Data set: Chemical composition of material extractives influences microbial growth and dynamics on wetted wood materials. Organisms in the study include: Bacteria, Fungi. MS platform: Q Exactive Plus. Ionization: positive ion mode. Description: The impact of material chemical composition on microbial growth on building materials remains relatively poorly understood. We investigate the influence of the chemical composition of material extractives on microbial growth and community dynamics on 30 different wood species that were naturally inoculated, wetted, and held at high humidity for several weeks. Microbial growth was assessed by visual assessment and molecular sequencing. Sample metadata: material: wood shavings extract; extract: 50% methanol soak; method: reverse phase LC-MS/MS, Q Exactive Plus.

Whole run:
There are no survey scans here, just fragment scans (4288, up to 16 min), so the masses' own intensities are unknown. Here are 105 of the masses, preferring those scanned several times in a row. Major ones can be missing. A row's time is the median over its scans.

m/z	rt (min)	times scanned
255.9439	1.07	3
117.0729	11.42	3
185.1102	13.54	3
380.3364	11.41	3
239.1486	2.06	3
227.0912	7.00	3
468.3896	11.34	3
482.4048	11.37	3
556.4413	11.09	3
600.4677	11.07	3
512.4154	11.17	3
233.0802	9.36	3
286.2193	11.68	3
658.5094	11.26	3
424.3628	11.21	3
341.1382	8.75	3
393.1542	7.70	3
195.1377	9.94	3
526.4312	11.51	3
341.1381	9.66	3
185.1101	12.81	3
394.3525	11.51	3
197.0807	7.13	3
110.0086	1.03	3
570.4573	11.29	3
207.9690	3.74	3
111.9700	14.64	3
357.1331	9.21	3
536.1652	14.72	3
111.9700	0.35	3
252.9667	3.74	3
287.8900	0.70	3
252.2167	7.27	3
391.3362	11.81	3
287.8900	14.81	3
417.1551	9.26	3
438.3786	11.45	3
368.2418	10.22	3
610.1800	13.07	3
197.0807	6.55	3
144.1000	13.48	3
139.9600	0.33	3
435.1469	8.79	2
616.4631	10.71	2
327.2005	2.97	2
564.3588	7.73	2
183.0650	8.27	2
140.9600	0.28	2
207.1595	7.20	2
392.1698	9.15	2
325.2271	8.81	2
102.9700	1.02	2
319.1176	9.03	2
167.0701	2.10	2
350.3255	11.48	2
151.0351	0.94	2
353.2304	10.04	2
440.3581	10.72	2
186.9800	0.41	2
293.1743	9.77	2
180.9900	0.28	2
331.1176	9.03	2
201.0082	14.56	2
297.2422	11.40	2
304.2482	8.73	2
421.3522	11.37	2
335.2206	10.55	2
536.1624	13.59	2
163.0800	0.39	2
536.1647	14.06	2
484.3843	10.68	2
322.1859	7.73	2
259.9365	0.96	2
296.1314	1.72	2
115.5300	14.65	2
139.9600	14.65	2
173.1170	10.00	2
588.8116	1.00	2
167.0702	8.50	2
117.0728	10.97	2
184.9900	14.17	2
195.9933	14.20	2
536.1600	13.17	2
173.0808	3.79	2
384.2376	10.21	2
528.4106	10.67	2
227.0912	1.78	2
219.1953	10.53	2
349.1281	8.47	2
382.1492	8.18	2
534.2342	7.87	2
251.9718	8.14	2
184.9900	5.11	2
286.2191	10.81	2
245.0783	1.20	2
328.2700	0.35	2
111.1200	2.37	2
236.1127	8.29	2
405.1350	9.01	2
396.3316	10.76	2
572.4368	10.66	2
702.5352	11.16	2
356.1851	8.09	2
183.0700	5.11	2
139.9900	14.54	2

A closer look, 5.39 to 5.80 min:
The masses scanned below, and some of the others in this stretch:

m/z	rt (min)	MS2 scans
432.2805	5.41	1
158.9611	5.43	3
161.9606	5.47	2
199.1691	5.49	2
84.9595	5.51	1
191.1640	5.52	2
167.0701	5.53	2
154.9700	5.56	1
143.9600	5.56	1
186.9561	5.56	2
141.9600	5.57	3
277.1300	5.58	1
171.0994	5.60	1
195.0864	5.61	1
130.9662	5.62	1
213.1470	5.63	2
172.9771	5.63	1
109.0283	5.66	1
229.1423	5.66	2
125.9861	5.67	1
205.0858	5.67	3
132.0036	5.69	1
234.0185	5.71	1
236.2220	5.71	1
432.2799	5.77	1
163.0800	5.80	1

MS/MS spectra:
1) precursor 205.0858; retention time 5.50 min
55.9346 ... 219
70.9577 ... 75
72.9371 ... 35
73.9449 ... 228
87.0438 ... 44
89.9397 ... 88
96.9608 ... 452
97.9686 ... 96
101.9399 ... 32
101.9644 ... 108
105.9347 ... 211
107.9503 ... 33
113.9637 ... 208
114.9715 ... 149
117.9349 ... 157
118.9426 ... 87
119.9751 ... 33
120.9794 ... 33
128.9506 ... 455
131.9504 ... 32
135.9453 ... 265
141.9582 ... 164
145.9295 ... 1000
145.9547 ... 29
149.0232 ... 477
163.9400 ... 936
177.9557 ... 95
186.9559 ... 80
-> Ion formula probably C12H13O3+. Much of the strong signal is not assigned to this ion.

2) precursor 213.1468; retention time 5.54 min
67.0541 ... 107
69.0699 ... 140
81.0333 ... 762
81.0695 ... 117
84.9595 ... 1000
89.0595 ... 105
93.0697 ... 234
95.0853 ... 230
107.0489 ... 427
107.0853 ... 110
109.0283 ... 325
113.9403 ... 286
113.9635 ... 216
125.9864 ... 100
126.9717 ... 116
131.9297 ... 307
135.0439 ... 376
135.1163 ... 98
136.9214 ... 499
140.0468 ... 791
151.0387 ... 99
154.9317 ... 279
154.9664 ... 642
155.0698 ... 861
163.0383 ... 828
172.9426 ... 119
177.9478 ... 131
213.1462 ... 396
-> Ion formula probably C10H22NaO3+. Another ion of the same compound would help confirm this. Much of the strong signal is not assigned to this ion.

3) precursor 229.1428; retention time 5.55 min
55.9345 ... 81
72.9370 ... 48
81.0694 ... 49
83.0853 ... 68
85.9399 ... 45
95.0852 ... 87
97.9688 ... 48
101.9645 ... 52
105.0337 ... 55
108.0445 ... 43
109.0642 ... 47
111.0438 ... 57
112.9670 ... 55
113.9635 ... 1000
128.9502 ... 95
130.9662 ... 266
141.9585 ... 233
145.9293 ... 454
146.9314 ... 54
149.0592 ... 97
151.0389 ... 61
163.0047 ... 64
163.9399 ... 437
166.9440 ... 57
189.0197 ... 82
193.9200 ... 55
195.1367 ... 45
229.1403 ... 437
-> Ion formula probably C12H21O4+. The call may need more than this one scan. Much of the strong signal is not assigned to this ion.

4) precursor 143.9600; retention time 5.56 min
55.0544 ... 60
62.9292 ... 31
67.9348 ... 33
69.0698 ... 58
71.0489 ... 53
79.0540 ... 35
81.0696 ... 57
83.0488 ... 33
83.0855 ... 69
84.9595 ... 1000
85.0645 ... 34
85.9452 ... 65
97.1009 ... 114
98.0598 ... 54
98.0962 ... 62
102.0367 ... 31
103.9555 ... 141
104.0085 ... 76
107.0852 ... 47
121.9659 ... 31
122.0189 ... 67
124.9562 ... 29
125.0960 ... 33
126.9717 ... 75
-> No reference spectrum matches. Formula: undetermined.

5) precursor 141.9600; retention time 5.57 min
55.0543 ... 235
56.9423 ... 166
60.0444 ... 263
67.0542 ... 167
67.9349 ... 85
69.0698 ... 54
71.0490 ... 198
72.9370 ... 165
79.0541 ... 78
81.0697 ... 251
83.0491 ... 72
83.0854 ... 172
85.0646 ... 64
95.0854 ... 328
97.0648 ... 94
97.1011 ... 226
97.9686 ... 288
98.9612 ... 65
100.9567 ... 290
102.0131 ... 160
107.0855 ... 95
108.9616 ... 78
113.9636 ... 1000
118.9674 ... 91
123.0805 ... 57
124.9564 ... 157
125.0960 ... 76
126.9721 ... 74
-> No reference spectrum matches. Formula: undetermined.

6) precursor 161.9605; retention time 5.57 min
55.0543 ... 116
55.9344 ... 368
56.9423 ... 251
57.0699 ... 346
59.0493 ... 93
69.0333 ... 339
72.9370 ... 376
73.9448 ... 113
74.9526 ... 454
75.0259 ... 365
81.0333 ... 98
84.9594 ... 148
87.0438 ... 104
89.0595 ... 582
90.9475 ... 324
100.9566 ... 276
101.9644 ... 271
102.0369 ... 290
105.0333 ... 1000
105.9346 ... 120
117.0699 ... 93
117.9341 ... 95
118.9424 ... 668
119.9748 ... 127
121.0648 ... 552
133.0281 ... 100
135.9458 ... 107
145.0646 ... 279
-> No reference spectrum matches. Formula: undetermined.

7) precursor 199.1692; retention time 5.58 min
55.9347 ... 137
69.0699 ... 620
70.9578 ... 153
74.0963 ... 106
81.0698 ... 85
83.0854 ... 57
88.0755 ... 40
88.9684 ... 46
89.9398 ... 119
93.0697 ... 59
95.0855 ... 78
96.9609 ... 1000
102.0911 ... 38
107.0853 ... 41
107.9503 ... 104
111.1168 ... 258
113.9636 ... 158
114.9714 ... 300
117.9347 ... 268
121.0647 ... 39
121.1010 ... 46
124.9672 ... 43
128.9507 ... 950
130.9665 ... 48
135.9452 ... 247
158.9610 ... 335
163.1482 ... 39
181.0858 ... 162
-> C12H23O2+; most likely C12H22O2 as [M+H]+. No structure assigned. Much of the strong signal is not assigned to this ion.

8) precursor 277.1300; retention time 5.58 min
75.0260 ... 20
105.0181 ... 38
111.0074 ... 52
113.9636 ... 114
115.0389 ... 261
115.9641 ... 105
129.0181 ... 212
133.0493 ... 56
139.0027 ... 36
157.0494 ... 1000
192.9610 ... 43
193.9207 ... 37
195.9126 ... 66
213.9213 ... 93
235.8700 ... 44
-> [M+H]+ of C12H20O7; best candidate, uncertain: Triethyl citrate, CCOC(=O)CC(O)(CC(=O)OCC)C(=O)OCC. Class: Carboxylic acids and derivatives.
Possible structures for C12H20O7 [M+H]+ (probability):
0.61 Triethyl citrate, CCOC(=O)CC(O)(CC(=O)OCC)C(=O)OCC
0.03 triethyl 1-hydroxypropane-1,2,3-tricarboxylate, CCOC(=O)CC(C(=O)OCC)C(O)C(=O)OCC
0.03 2,5-diethoxy-3-ethoxycarbonyl-5-oxopentanoic acid, CCOC(=O)CC(C(=O)OCC)C(OCC)C(=O)O
0.33 none of these
Peaks:
m/z 157.0494 C7H9O4+ loss of C5H12O3
m/z 133.0493 C5H9O4+ loss of C7H12O3
m/z 129.0181 C5H5O4+ loss of C7H16O3
m/z 115.0389 C5H7O3+ loss of C7H14O4
m/z 111.0074 C5H3O3+

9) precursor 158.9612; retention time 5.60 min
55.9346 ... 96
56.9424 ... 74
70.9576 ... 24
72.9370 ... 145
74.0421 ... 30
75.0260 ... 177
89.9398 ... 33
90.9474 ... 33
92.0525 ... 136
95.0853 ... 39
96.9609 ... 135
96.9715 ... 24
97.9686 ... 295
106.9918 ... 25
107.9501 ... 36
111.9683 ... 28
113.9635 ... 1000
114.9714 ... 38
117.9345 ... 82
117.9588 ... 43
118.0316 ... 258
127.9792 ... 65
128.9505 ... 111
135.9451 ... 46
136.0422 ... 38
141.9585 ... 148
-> Likely inorganic or metal-containing ion.

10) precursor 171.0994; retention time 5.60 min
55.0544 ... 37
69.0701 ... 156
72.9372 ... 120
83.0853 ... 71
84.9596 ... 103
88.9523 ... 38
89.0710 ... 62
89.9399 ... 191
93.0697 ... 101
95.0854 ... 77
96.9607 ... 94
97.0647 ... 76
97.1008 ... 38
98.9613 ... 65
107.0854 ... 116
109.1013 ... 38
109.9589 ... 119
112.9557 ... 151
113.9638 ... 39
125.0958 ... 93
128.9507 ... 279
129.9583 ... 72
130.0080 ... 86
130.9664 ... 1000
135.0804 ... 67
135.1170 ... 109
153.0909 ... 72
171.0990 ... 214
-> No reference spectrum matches. Formula: undetermined. Fragments with one fitting formula: 93.0697 C7H9+, 83.0853 C6H11+.

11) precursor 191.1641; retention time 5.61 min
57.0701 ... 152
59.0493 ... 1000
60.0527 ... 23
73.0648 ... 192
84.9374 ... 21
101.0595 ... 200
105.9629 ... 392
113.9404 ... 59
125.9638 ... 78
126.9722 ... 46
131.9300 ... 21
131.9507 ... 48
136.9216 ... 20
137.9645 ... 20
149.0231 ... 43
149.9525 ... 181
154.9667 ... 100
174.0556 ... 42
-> C10H23O3+; most likely C10H22O3 as [M+H]+. No structure assigned. Class: Organooxygen compounds.
Possible structures for C10H22O3 [M+H]+ (probability):
0.18 1-(1-butoxypropan-2-yloxy)propan-2-ol, CCCCOCC(C)OCC(C)O
0.05 2-(2-butoxypropoxy)propan-1-ol, CCCCOC(C)COC(C)CO
0.77 none of these
Peaks:
m/z 101.0595 C5H9O2+
m/z 73.0648 C4H9O+ loss of C6H14O2
m/z 59.0493 C3H7O+ loss of C7H16O2
m/z 57.0701 C4H9+ loss of C6H14O3

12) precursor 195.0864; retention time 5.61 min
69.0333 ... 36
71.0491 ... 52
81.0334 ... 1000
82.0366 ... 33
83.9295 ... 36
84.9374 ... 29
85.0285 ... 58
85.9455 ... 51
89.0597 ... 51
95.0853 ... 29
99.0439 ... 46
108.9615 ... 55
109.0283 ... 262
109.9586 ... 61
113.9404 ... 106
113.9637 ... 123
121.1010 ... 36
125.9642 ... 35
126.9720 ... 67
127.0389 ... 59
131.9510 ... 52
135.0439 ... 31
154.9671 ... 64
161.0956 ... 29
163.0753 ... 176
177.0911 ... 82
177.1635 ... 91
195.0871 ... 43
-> [M+H]+ of C7H14O6; a weak lead is Quebrachitol, COC1C(O)C(O)C(O)C(O)C1O or something close to it. Class: Organooxygen compounds.
Possible structures for C7H14O6 [M+H]+ (probability):
0.21 Quebrachitol, COC1C(O)C(O)C(O)C(O)C1O
0.79 none of these
Peaks:
m/z 195.0871 precursor
m/z 127.0389 C6H7O3+
m/z 109.0283 C6H5O2+
m/z 99.0439 C5H7O2+
m/z 89.0597 C4H9O2+ loss of C3H6O4
m/z 85.0285 C4H5O2+
m/z 81.0334 C5H5O+
m/z 71.0491 C4H7O+ loss of C3H8O5

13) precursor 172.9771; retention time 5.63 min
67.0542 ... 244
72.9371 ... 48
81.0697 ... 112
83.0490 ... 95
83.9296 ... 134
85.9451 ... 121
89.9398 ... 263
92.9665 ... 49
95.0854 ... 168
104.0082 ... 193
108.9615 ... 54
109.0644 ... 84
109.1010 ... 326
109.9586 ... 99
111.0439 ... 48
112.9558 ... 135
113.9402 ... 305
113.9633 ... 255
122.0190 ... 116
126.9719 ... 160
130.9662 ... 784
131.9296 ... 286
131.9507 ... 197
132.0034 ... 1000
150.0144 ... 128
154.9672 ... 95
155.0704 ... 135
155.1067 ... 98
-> Reads as iron adduct ion (FeC4H7NO3+).

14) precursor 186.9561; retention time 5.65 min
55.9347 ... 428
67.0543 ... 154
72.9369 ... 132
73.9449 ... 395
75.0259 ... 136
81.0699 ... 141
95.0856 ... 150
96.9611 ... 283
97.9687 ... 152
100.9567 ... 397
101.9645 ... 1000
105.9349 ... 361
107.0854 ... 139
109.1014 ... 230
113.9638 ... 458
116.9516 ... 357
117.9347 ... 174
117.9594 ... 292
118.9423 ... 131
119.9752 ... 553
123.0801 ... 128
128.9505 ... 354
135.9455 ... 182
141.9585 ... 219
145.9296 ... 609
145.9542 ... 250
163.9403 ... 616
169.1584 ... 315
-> Likely inorganic or metal-containing ion.

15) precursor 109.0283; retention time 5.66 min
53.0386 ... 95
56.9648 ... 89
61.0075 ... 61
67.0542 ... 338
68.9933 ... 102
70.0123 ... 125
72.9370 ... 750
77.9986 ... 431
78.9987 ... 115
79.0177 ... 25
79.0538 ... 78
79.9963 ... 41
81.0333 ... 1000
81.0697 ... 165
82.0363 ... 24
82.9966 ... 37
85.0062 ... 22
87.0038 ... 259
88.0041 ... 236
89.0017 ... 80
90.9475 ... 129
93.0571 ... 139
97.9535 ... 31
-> The ion is C6H5O2+. May be an in-source fragment. Much of the strong signal is not assigned to this ion.

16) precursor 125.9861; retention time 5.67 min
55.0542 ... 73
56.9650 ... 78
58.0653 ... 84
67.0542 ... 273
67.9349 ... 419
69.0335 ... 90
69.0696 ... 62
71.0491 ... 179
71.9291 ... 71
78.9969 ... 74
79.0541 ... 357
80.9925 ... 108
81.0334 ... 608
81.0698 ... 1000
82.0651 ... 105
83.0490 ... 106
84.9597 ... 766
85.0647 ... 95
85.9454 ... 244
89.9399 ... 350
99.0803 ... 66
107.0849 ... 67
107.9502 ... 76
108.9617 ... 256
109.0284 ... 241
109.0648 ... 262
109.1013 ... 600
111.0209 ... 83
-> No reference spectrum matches. Formula: undetermined.

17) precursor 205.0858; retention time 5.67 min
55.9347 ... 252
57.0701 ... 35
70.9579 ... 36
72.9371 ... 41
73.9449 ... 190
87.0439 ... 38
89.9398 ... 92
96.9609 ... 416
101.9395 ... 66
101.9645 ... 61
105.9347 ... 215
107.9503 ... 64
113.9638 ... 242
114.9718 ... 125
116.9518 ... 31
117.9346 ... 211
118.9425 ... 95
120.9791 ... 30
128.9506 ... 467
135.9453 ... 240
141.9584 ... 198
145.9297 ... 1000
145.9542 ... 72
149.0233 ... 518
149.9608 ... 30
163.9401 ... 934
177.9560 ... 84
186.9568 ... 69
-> Ion formula probably C12H13O3+. Much of the strong signal is not assigned to this ion.

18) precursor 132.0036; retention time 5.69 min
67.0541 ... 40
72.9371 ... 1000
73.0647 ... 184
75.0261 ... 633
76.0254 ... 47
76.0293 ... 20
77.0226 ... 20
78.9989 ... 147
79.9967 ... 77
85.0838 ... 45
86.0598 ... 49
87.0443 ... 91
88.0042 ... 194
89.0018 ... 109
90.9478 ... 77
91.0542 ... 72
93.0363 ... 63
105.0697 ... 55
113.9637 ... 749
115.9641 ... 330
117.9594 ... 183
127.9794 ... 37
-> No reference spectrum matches. Formula: undetermined.

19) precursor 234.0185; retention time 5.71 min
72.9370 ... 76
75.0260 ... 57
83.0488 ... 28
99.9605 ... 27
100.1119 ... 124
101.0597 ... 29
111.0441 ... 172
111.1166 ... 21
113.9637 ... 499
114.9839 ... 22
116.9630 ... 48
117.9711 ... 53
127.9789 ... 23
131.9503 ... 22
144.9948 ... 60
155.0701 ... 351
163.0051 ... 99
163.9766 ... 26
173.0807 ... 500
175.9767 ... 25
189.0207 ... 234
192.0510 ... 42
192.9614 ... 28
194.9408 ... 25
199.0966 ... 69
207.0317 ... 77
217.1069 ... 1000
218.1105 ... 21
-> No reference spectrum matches. Formula: undetermined.

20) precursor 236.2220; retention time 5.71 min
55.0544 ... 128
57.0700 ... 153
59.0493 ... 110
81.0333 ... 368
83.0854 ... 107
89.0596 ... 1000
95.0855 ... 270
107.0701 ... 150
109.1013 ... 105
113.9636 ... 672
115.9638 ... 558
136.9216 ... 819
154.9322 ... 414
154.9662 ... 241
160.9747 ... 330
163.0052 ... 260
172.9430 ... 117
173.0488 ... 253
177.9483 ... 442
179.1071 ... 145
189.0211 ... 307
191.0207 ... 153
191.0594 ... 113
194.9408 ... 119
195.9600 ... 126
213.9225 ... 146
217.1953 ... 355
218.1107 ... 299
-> Ion formula probably C12H30NO3+. The call may need more than this one scan. Much of the strong signal is not assigned to this ion.

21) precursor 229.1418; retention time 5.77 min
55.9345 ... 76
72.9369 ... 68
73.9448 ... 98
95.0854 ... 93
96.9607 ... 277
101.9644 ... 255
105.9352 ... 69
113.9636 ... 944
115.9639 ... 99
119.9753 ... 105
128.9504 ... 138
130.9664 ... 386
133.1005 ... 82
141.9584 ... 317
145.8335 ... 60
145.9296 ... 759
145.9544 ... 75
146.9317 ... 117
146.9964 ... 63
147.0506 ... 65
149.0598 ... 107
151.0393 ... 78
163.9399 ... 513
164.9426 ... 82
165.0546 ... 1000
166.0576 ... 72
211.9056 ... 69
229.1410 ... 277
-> Likely inorganic or metal-containing ion. A better scan would help confirm this.

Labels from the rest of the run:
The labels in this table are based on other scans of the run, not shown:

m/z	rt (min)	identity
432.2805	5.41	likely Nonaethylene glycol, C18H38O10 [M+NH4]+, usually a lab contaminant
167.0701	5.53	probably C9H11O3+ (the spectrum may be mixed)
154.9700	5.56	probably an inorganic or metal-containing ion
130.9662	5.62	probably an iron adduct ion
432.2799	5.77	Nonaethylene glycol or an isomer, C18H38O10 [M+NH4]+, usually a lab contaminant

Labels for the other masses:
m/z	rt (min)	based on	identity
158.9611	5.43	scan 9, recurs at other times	probably an inorganic or metal-containing ion (perhaps background, or a peak's tail)
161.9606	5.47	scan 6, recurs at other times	not assigned (perhaps background, or a peak's tail)
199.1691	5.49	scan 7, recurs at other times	probably C12H22O2 [M+H]+ (the spectrum may be mixed) (perhaps background, or a peak's tail)
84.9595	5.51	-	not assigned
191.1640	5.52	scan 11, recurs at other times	probably C10H22O3 [M+H]+ (perhaps background, or a peak's tail)
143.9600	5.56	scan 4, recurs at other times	not assigned (perhaps background, or a peak's tail)
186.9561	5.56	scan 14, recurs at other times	probably an inorganic or metal-containing ion (perhaps background, or a peak's tail)
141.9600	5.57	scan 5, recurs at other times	not assigned (perhaps background, or a peak's tail)
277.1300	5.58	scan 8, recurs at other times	tentatively Triethyl citrate, C12H20O7 [M+H]+, usually a lab contaminant (perhaps background, or a peak's tail)
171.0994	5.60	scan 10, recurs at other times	not assigned (perhaps background, or a peak's tail)
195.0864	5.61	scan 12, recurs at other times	tentatively Quebrachitol or an isomer, C7H14O6 [M+H]+ (perhaps background, or a peak's tail)
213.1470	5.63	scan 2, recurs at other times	tentatively C10H22NaO3+ (the spectrum may be mixed) (perhaps background, or a peak's tail)
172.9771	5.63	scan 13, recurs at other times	probably an iron adduct ion (perhaps background, or a peak's tail)
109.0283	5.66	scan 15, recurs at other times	probably C6H5O2+ (the spectrum may be mixed) (perhaps background, or a peak's tail)
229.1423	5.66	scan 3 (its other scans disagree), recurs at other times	tentatively C12H21O4+ (the spectrum may be mixed) (perhaps background, or a peak's tail)
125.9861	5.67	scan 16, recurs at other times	not assigned (perhaps background, or a peak's tail)
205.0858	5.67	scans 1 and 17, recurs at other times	tentatively C12H13O3+ (the spectrum may be mixed) (perhaps background, or a peak's tail)
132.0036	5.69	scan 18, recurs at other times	not assigned (perhaps background, or a peak's tail)
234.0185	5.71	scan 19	not assigned
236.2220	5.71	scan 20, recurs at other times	tentatively C12H30NO3+ (the spectrum may be mixed) (perhaps background, or a peak's tail)
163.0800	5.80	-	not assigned